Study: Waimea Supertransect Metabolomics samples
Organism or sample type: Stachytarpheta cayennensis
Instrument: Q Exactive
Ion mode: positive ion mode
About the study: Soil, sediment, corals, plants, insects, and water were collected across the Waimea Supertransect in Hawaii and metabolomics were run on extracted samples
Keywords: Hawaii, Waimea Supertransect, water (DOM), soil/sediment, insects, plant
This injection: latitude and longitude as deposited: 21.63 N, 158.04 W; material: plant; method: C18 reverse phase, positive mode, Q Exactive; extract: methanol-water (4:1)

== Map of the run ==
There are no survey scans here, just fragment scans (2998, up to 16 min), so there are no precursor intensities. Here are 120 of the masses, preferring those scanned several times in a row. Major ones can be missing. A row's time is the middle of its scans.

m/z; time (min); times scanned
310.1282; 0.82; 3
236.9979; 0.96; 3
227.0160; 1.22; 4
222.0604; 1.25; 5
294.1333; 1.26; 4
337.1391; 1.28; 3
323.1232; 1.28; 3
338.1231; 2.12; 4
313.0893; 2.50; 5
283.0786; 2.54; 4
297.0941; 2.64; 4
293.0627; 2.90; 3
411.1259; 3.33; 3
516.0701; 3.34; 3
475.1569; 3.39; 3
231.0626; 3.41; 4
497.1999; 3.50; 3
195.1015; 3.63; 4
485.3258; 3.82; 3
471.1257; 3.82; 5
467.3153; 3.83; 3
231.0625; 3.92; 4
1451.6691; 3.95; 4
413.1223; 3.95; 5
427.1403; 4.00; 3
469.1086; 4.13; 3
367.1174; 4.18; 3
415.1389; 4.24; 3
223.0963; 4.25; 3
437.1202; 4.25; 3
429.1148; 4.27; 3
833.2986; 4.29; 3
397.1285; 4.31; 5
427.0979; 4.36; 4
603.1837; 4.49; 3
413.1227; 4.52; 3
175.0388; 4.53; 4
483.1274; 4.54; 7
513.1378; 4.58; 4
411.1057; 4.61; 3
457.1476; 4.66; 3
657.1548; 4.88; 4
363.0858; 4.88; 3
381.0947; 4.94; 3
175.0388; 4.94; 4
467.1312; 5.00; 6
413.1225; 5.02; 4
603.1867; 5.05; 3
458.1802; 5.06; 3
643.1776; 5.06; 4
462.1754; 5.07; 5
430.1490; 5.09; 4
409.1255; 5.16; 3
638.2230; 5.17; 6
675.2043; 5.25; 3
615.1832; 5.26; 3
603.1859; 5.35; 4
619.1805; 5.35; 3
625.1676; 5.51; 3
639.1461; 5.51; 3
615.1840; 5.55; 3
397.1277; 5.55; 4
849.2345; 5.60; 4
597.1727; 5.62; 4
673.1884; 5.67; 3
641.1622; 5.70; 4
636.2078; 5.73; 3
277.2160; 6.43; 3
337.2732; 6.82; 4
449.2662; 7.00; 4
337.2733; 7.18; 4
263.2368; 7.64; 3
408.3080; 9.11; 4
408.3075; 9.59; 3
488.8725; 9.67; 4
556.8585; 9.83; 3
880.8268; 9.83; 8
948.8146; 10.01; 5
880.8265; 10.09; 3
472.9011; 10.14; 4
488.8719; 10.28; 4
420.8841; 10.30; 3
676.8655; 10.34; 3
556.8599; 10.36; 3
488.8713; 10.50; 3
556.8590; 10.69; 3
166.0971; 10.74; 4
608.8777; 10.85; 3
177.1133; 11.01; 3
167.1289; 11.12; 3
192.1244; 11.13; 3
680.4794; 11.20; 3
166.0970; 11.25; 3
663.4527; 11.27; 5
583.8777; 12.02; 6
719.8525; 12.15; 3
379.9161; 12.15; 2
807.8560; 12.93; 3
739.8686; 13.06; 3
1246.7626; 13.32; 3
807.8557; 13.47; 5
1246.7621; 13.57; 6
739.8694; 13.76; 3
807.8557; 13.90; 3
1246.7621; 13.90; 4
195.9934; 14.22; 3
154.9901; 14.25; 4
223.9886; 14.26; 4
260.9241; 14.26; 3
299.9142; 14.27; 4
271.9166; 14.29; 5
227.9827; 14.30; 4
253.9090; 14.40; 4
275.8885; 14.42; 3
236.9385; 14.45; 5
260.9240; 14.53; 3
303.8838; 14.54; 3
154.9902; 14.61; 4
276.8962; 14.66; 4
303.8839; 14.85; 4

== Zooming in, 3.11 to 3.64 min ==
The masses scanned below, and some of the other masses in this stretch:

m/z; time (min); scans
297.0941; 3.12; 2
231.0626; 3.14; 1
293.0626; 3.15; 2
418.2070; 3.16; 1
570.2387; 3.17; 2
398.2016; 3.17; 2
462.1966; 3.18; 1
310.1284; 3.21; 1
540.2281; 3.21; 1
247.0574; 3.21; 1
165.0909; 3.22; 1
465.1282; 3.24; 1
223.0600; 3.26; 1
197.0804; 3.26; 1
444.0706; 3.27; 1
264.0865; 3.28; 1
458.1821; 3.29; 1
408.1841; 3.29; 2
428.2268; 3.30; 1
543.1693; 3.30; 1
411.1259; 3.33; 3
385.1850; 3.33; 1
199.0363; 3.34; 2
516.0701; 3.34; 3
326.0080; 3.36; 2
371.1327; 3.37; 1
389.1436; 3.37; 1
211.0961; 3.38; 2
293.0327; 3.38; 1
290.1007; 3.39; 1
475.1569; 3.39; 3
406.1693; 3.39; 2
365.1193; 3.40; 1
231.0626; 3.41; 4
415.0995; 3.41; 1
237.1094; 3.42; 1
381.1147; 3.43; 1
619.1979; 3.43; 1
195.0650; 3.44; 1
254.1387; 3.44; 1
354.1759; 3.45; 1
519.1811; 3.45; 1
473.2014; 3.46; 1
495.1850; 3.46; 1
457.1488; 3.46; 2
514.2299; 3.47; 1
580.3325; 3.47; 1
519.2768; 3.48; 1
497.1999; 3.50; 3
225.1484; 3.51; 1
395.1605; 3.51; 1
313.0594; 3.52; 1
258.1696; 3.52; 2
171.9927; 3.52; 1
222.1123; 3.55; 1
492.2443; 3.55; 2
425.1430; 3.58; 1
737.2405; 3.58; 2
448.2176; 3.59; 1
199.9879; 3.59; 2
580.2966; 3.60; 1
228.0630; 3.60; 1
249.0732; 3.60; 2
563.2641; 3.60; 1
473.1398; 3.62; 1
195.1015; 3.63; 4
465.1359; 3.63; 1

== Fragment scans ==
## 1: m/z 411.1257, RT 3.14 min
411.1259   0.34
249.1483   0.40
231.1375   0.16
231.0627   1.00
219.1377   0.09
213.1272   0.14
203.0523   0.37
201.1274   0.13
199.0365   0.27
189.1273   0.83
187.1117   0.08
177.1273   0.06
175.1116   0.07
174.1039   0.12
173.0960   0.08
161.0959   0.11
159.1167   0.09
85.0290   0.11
Ion C17H24NaO10+, likely [M+Na]+ of C17H24O10; structure open.
Peaks:
- 85.0290: C4H5O2+
- 159.1167: C12H15+
- 161.0959: C11H13O+
- 173.0960: C12H13O+
- 174.1039: C12H14O+•
- 175.1116: C12H15O+
- 177.1273: C12H17O+
- 187.1117: C13H15O+
- 189.1273: C13H17O+
- 199.0365: C10H8NaO3+
- 201.1274: C14H17O+
- 203.0523: C6H12NaO6+
- 213.1272: C15H17O+
- 219.1377: C14H19O2+
- 231.0627: C11H12NaO4+
- 249.1483: C15H21O3+
- 411.1259: C17H24NaO10+ precursor

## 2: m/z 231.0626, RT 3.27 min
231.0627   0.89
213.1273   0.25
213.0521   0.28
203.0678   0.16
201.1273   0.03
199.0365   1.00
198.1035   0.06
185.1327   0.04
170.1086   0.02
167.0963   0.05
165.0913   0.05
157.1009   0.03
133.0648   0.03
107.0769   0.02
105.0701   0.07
Ion formula probably C11H12NaO4+.
Peaks:
- 105.0701: C8H9+
- 199.0365: C10H8NaO3+ loss of CH4O
- 203.0678: C10H12NaO3+ loss of CO
- 213.0521: C11H10NaO3+ loss of H2O
- 231.0627: C11H12NaO4+ precursor

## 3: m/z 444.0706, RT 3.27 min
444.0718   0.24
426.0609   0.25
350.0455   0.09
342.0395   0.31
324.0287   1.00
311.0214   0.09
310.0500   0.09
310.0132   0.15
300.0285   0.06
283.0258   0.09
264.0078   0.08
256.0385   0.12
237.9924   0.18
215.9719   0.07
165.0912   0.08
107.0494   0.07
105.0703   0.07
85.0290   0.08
Likely iron adduct ion: FeC17H24O10+.

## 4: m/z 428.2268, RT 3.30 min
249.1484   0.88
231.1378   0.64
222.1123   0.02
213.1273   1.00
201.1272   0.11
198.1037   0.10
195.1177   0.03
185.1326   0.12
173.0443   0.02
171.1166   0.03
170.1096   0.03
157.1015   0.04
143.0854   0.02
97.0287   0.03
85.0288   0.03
[M+NH4]+ of C21H30O8; a weak lead is Pteroside D, Cc1cc2c(c(C)c1CCOC1OC(CO)C(O)C(O)C1O)C(=O)C(C)(C)C2O or something close to it.
Ranked candidates for C21H30O8 [M+NH4]+:
- Pteroside D, Cc1cc2c(c(C)c1CCOC1OC(CO)C(O)C(O)C1O)C(=O)C(C)(C)C2O 31%
- Pteroside A, Cc1cc2c(c(C)c1CCOC1OC(CO)C(O)C(O)C1O)C(=O)C(C)(CO)C2 24%
- Cc1cc2c(c(CO)c1CCOC1OC(CO)C(O)C(O)C1O)C(=O)C(C)C2C 4%
- other 41%
Peaks:
- 185.1326: C14H17+
- 198.1037: C14H14O+•
- 201.1272: C14H17O+
- 213.1273: C15H17O+
- 231.1378: C15H19O2+
- 249.1484: C15H21O3+

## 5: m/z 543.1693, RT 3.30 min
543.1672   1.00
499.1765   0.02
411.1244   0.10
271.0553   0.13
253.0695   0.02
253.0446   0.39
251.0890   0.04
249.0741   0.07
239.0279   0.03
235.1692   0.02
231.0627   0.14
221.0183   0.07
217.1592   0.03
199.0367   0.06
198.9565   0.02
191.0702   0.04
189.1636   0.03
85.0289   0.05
Ion formula probably C22H32NaO14+. Another ion of the same compound would help confirm this.

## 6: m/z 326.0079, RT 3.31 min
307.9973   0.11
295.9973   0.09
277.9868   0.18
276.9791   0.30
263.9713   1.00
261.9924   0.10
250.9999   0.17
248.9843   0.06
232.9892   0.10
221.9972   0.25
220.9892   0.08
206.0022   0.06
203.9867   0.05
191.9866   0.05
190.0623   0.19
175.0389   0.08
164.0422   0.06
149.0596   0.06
Reads as metal adduct ion.

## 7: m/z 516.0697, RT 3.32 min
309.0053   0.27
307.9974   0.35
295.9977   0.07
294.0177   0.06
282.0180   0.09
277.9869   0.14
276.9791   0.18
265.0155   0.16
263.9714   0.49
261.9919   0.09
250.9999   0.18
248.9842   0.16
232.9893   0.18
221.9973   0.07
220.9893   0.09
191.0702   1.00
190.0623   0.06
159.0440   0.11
Reads as metal adduct ion.

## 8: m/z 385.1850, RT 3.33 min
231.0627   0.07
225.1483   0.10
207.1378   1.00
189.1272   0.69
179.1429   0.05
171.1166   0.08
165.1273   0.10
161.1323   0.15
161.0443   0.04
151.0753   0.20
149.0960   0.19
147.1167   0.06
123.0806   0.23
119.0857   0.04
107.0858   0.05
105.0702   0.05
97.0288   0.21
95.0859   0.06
Ion C19H29O8+, likely [M+H]+ of C19H28O8; structure open.
Peaks:
- 95.0859: C7H11+
- 97.0288: C5H5O2+
- 105.0702: C8H9+
- 107.0858: C8H11+
- 119.0857: C9H11+
- 123.0806: C8H11O+
- 147.1167: C11H15+
- 149.0960: C10H13O+
- 151.0753: C9H11O2+
- 161.0443: C6H9O5+
- 161.1323: C12H17+
- 165.1273: C11H17O+
- 171.1166: C13H15+
- 179.1429: C12H19O+
- 189.1272: C13H17O+
- 207.1378: C13H19O2+
- 225.1483: C13H21O3+

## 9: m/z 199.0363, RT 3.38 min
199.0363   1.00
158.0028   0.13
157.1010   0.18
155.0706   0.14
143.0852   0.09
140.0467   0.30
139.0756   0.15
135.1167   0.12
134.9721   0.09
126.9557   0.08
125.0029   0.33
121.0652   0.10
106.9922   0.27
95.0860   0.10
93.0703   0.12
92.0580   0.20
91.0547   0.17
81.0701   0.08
The ion is C10H8NaO3+. Another ion of the same compound would help confirm this.

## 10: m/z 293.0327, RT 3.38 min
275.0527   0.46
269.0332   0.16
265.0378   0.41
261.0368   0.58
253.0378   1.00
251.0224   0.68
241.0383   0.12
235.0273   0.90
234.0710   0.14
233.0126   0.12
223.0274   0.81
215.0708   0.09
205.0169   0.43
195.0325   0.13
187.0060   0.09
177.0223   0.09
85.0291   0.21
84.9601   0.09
Mass differences fit CO to 265.0378, C2H2O to 251.0224, C2H4O2 to 233.0126. Formula candidates: C10H13O8S+, score 0.78. If right, neutral C10H12O8S, [M+H]+. Under C10H13O8S+: peaks explained: 265.0378 C9H13O7S+, 251.0224 C8H11O7S+, 235.0273 C8H11O6S+, 233.0126 C8H9O6S+, 223.0274 C7H11O6S+, 205.0169 C7H9O5S+, 195.0325 C6H11O5S+, 187.0060 C7H7O4S+, 177.0223 C6H9O4S+, 85.0291 C4H5O2+. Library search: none.

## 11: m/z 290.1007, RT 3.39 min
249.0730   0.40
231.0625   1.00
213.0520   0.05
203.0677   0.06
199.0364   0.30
Ion formula probably C13H17NNaO5+. Another ion of the same compound would help confirm this.
Peaks:
- 199.0364: C10H8NaO3+ loss of C3H9NO2
- 203.0677: C10H12NaO3+ loss of C3H5NO2
- 213.0520: C11H10NaO3+ loss of C2H7NO2
- 231.0625: C11H12NaO4+ loss of C2H5NO
- 249.0730: C11H14NaO5+ loss of C2H3N

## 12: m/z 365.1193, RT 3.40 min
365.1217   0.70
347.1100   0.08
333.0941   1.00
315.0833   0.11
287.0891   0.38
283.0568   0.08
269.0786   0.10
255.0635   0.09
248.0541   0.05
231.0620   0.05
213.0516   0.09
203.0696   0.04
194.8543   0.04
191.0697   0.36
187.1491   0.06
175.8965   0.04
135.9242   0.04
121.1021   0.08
Ion formula probably C16H22NaO8+.
Peaks:
- 121.1021: C9H13+
- 191.0697: C11H11O3+
- 287.0891: C14H16NaO5+ loss of C2H6O3
- 333.0941: C15H18NaO7+ loss of CH4O
- 347.1100: C16H20NaO7+ loss of H2O
- 365.1217: C16H22NaO8+ precursor

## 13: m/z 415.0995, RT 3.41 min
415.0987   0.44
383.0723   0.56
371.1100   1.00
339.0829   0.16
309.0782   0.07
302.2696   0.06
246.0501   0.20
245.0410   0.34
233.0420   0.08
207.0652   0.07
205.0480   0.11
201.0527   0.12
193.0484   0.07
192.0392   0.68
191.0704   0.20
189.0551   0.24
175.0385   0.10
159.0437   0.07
Ion C19H20NaO9+, likely [M+Na]+ of C19H20O9; structure open.
Peaks:
- 159.0437: C10H7O2+
- 175.0385: C10H7O3+
- 189.0551: C11H9O3+
- 191.0704: C11H11O3+
- 192.0392: C8H9NaO4+•
- 193.0484: C8H10NaO4+
- 201.0527: C10H10NaO3+
- 205.0480: C9H10NaO4+
- 207.0652: C11H11O4+
- 233.0420: C10H10NaO5+
- 246.0501: C11H11NaO5+•
- 371.1100: C18H20NaO7+ loss of CO2
- 415.0987: C19H20NaO9+ precursor

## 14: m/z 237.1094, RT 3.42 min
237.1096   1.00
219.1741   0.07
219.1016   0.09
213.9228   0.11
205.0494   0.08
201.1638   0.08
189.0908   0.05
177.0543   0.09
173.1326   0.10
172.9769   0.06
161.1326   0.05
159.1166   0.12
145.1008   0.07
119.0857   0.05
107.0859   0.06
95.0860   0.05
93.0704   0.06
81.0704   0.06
The ion is C11H18NaO4+. May be an in-source fragment.

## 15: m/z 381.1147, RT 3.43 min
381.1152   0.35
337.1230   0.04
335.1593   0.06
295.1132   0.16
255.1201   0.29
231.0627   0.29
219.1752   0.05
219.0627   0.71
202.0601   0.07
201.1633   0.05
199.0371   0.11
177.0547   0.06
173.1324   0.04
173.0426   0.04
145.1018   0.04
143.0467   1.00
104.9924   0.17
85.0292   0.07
Ion C16H22NaO9+, likely [M+Na]+ of C16H22O9; structure open.
Peaks:
- 85.0292: C4H5O2+
- 143.0467: C8H8NaO+
- 173.0426: C5H10NaO5+
- 177.0547: C10H9O3+
- 199.0371: C10H8NaO3+
- 219.0627: C10H12NaO4+
- 231.0627: C11H12NaO4+
- 381.1152: C16H22NaO9+ precursor

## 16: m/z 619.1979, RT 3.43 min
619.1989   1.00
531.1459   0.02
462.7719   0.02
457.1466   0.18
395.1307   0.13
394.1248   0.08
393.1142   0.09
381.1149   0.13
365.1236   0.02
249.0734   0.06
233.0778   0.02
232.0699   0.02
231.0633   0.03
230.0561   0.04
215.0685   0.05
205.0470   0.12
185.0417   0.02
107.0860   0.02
Ion C28H36NaO14+, likely [M+Na]+ of C28H36O14; structure open.
Peaks:
- 107.0860: C8H11+
- 185.0417: C6H10NaO5+
- 205.0470: C9H10NaO4+
- 215.0685: C11H12NaO3+
- 230.0561: C11H11NaO4+•
- 231.0633: C11H12NaO4+
- 249.0734: C11H14NaO5+
- 365.1236: C18H21O8+
- 394.1248: C17H23NaO9+•
- 457.1466: C22H26NaO9+
- 619.1989: C28H36NaO14+ precursor

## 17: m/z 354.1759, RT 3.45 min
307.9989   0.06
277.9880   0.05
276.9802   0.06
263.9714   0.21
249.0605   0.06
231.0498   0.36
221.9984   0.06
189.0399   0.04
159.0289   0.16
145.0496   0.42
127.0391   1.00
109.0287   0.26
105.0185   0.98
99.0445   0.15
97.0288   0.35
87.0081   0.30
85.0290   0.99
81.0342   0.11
Ion C14H28NO9+, likely [M+NH4]+ of C14H24O9; structure open. Class: Fatty Acyls.
Ranked candidates for C14H24O9 [M+NH4]+:
- CC(C)CCOC1OC(COC(=O)CC(=O)O)C(O)C(O)C1O (in silico) 7%
- CCCCCOC1OC(COC(=O)CC(=O)O)C(O)C(O)C1O (in silico) 5%
- other 88%
Peaks:
- 81.0342: C5H5O+
- 85.0290: C4H5O2+
- 87.0081: C3H3O3+
- 97.0288: C5H5O2+
- 99.0445: C5H7O2+
- 105.0185: C3H5O4+
- 109.0287: C6H5O2+
- 127.0391: C6H7O3+
- 145.0496: C6H9O4+
- 159.0289: C6H7O5+
- 189.0399: C7H9O6+

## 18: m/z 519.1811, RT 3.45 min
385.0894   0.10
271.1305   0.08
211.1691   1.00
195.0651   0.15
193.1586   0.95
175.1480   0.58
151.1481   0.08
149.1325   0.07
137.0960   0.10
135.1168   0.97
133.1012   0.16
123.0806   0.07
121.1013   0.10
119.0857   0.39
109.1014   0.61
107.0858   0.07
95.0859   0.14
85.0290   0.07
Ion C24H32NaO11+, likely [M+Na]+ of C24H32O11; structure open. A better scan would help confirm this.
Peaks:
- 85.0290: C4H5O2+
- 95.0859: C7H11+
- 107.0858: C8H11+
- 109.1014: C8H13+
- 119.0857: C9H11+
- 121.1013: C9H13+
- 123.0806: C8H11O+
- 133.1012: C10H13+
- 135.1168: C10H15+
- 137.0960: C9H13O+
- 149.1325: C11H17+
- 151.1481: C11H19+
- 175.1480: C13H19+
- 193.1586: C13H21O+
- 195.0651: C10H11O4+
- 211.1691: C13H23O2+
- 271.1305: C15H20NaO3+
- 385.0894: C18H18NaO8+

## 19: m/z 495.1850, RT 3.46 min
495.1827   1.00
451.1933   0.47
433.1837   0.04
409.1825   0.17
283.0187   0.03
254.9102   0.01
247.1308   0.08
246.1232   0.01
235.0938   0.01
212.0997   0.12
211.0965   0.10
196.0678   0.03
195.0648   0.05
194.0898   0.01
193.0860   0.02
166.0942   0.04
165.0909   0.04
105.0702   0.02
Ion formula probably C22H32NaO11+.
Peaks:
- 165.0909: C10H13O2+
- 195.0648: C10H11O4+
- 211.0965: C11H15O4+
- 247.1308: C13H20NaO3+
- 433.1837: C21H30NaO8+ loss of CH2O3
- 451.1933: C21H32NaO9+ loss of CO2
- 495.1827: C22H32NaO11+ precursor

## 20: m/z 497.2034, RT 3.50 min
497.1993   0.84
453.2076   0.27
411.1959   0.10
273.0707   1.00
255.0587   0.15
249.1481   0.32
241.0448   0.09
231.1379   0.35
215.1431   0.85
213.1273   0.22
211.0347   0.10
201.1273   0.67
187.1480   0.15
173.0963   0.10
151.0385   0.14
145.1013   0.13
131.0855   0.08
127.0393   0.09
Appears at about the same time as scan 18, and the two masses fit one molecule, C24H32O11, as [M+Na]+ there and [M+H]+ here. From this scan alone: Low-mass fragments fit 145.1013 C11H13+, 131.0855 C10H11+, 127.0393 C6H7O3+. No formula scored well. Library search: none.

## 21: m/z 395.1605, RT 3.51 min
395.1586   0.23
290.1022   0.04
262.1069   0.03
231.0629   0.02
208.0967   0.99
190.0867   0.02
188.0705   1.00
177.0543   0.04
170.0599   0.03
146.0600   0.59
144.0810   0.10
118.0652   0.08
Ion C22H23N2O5+, likely [M+H]+ of C22H22N2O5; structure open.
Peaks:
- 118.0652: C8H8N+
- 144.0810: C10H10N+
- 146.0600: C9H8NO+
- 177.0543: C10H9O3+
- 188.0705: C11H10NO2+
- 208.0967: C11H14NO3+
- 395.1586: C22H23N2O5+ precursor

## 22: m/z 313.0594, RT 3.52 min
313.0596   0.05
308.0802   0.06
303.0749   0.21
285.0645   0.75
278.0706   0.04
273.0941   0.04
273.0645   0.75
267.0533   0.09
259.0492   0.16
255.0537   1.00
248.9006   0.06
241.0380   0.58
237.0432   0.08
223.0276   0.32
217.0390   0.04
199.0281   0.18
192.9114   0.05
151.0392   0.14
Reads as metal adduct ion.

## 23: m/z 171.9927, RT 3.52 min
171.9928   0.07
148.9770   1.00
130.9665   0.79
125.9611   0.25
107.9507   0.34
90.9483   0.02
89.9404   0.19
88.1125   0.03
Reads as inorganic or metal-containing ion.

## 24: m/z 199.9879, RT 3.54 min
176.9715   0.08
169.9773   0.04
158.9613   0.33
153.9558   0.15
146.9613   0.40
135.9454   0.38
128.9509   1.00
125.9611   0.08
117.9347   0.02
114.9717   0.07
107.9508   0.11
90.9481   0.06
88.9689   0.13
Reads as inorganic or metal-containing ion.

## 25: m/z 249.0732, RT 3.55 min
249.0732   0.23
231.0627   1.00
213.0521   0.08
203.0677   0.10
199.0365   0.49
[M+Na]+ of C11H14O5; best candidate, uncertain: Genipin, COC(=O)C1=COC(O)C2C(CO)=CCC12. Class: Prenol lipids.
Ranked candidates for C11H14O5 [M+Na]+:
- Genipin, COC(=O)C1=COC(O)C2C(CO)=CCC12 58%
- COC(=O)C1=C2CCC(C)=C2C(O)OC1O 7%
- other 35%
Peaks:
- 203.0677: C10H12NaO3+ loss of CH2O2
- 231.0627: C11H12NaO4+ loss of H2O
- 249.0732: C11H14NaO5+ precursor

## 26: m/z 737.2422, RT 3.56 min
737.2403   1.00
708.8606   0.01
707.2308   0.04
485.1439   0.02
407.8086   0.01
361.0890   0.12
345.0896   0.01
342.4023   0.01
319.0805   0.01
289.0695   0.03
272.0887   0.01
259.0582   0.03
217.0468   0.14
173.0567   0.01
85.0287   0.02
Ion C36H42NaO15+, likely [M+Na]+ of C36H42O15; structure open.
Peaks:
- 85.0287: C4H5O2+
- 217.0468: C10H10NaO4+
- 259.0582: C12H12NaO5+
- 272.0887: C12H16O7+•
- 289.0695: C13H14NaO6+
- 319.0805: C14H16NaO7+
- 345.0896: C23H14NaO2+
- 361.0890: C16H18NaO8+
- 707.2308: C35H40NaO14+ loss of CH2O
- 737.2403: C36H42NaO15+ precursor

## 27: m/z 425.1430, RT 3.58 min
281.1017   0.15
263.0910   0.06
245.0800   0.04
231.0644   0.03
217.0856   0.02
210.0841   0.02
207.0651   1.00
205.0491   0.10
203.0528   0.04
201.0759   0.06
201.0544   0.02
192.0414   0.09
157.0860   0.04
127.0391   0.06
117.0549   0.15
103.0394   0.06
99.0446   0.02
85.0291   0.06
Ion formula probably C20H25O10+.
Peaks:
- 85.0291: C4H5O2+
- 103.0394: C4H7O3+
- 117.0549: C5H9O3+
- 127.0391: C6H7O3+
- 201.0759: C9H13O5+
- 205.0491: C11H9O4+
- 207.0651: C11H11O4+
- 281.1017: C14H17O6+

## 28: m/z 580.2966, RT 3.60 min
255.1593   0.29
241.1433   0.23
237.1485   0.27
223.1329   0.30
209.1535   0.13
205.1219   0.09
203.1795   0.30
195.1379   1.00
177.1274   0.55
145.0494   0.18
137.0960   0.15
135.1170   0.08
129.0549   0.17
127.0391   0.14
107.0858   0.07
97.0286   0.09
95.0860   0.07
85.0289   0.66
Formula candidates: C26H46NO13+, score 0.85. If right, neutral C26H42O13, [M+NH4]+. Under C26H46NO13+: assigned ions: 255.1593 C14H23O4+, 241.1433 C13H21O4+, 237.1485 C14H21O3+, 223.1329 C13H19O3+, 209.1535 C13H21O2+, 205.1219 C13H17O2+, 203.1795 C15H23+, 195.1379 C12H19O2+, 177.1274 C12H17O+, 145.0494 C6H9O4+, 137.0960 C9H13O+, 135.1170 C10H15+, 129.0549 C6H9O3+, 127.0391 C6H7O3+, 107.0858 C8H11+, 97.0286 C5H5O2+, 95.0860 C7H11+, 85.0289 C4H5O2+. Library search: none.

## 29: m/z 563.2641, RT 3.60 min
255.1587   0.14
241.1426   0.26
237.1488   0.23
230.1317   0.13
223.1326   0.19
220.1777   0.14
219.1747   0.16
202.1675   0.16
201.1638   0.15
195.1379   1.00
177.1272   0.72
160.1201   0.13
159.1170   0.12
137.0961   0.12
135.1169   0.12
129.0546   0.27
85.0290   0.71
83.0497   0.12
Low-mass fragments fit 159.1170 C12H15+, 137.0961 C9H13O+, 135.1169 C10H15+, 129.0546 C6H9O3+, 85.0290 C4H5O2+, 83.0497 C5H7O+. No formula scored well. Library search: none.

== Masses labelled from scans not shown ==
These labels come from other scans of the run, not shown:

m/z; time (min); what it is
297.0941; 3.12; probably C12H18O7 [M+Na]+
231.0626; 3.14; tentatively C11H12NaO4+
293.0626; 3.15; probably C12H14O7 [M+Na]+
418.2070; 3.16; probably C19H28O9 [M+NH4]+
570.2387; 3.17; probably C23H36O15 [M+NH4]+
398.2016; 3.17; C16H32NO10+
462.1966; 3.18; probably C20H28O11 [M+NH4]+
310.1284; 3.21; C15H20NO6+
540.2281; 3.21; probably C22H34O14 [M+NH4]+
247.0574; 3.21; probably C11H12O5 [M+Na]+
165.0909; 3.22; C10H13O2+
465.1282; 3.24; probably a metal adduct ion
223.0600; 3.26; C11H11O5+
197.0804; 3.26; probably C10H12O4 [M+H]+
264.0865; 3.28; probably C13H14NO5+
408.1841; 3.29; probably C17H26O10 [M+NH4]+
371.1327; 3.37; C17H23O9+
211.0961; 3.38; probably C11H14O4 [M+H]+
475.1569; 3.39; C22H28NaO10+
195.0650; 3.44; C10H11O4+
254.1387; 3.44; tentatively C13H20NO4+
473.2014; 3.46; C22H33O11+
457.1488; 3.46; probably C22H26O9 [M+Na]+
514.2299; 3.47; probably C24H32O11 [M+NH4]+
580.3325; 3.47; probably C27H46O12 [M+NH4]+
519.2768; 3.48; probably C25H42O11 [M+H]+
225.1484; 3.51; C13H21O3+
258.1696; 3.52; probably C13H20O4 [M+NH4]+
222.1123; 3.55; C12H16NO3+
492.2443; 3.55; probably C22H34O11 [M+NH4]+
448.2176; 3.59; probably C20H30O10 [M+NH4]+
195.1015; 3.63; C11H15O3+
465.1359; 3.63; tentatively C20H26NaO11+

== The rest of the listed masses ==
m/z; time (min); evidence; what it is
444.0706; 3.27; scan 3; probably an iron adduct ion
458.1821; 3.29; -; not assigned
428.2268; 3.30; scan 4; tentatively Pteroside D or an isomer, C21H30O8 [M+NH4]+
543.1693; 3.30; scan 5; tentatively C22H32NaO14+
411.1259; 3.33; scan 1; probably C17H24O10 [M+Na]+
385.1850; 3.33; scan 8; probably C19H28O8 [M+H]+
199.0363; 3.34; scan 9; probably C10H8NaO3+
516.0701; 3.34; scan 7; probably a metal adduct ion
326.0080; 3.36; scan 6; probably a metal adduct ion
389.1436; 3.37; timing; probably [M+H]+ of the molecule that gives 411.1259 (C17H24O10)
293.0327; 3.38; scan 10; not assigned
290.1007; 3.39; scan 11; tentatively C13H17NNaO5+
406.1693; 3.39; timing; probably [M+NH4]+ of the molecule that gives 411.1259 (C17H24O10)
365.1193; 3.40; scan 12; tentatively C16H22NaO8+
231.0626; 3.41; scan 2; tentatively C11H12NaO4+
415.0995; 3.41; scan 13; probably C19H20O9 [M+Na]+
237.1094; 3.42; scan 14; probably C11H18NaO4+
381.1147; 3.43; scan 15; probably C16H22O9 [M+Na]+
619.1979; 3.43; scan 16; probably C28H36O14 [M+Na]+
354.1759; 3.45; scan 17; probably C14H24O9 [M+NH4]+
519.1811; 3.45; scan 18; probably C24H32O11 [M+Na]+
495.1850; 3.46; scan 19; tentatively C22H32NaO11+
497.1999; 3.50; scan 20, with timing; probably [M+H]+ of the molecule that gives 519.1811 (C24H32O11)
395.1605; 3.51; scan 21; probably C22H22N2O5 [M+H]+
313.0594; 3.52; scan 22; probably a metal adduct ion
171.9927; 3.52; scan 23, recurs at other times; probably an inorganic or metal-containing ion (perhaps background, or a peak's tail)
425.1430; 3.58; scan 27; tentatively C20H25O10+
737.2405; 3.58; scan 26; probably C36H42O15 [M+Na]+
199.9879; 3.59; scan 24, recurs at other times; probably an inorganic or metal-containing ion (perhaps background, or a peak's tail)
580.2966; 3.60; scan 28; not assigned
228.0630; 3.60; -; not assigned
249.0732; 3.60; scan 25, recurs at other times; tentatively Genipin, C11H14O5 [M+Na]+ (perhaps background, or a peak's tail)
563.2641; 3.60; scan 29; not assigned
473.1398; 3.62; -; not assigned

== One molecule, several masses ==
- At 3.33 min, 3 masses probably come from one molecule, C17H24O10: 411.1259 [M+Na]+, 389.1436 [M+H]+ and 406.1693 [M+NH4]+.
- At 3.45 min, 2 masses probably come from one molecule, C24H32O11: 519.1811 [M+Na]+ and 497.1999 [M+H]+.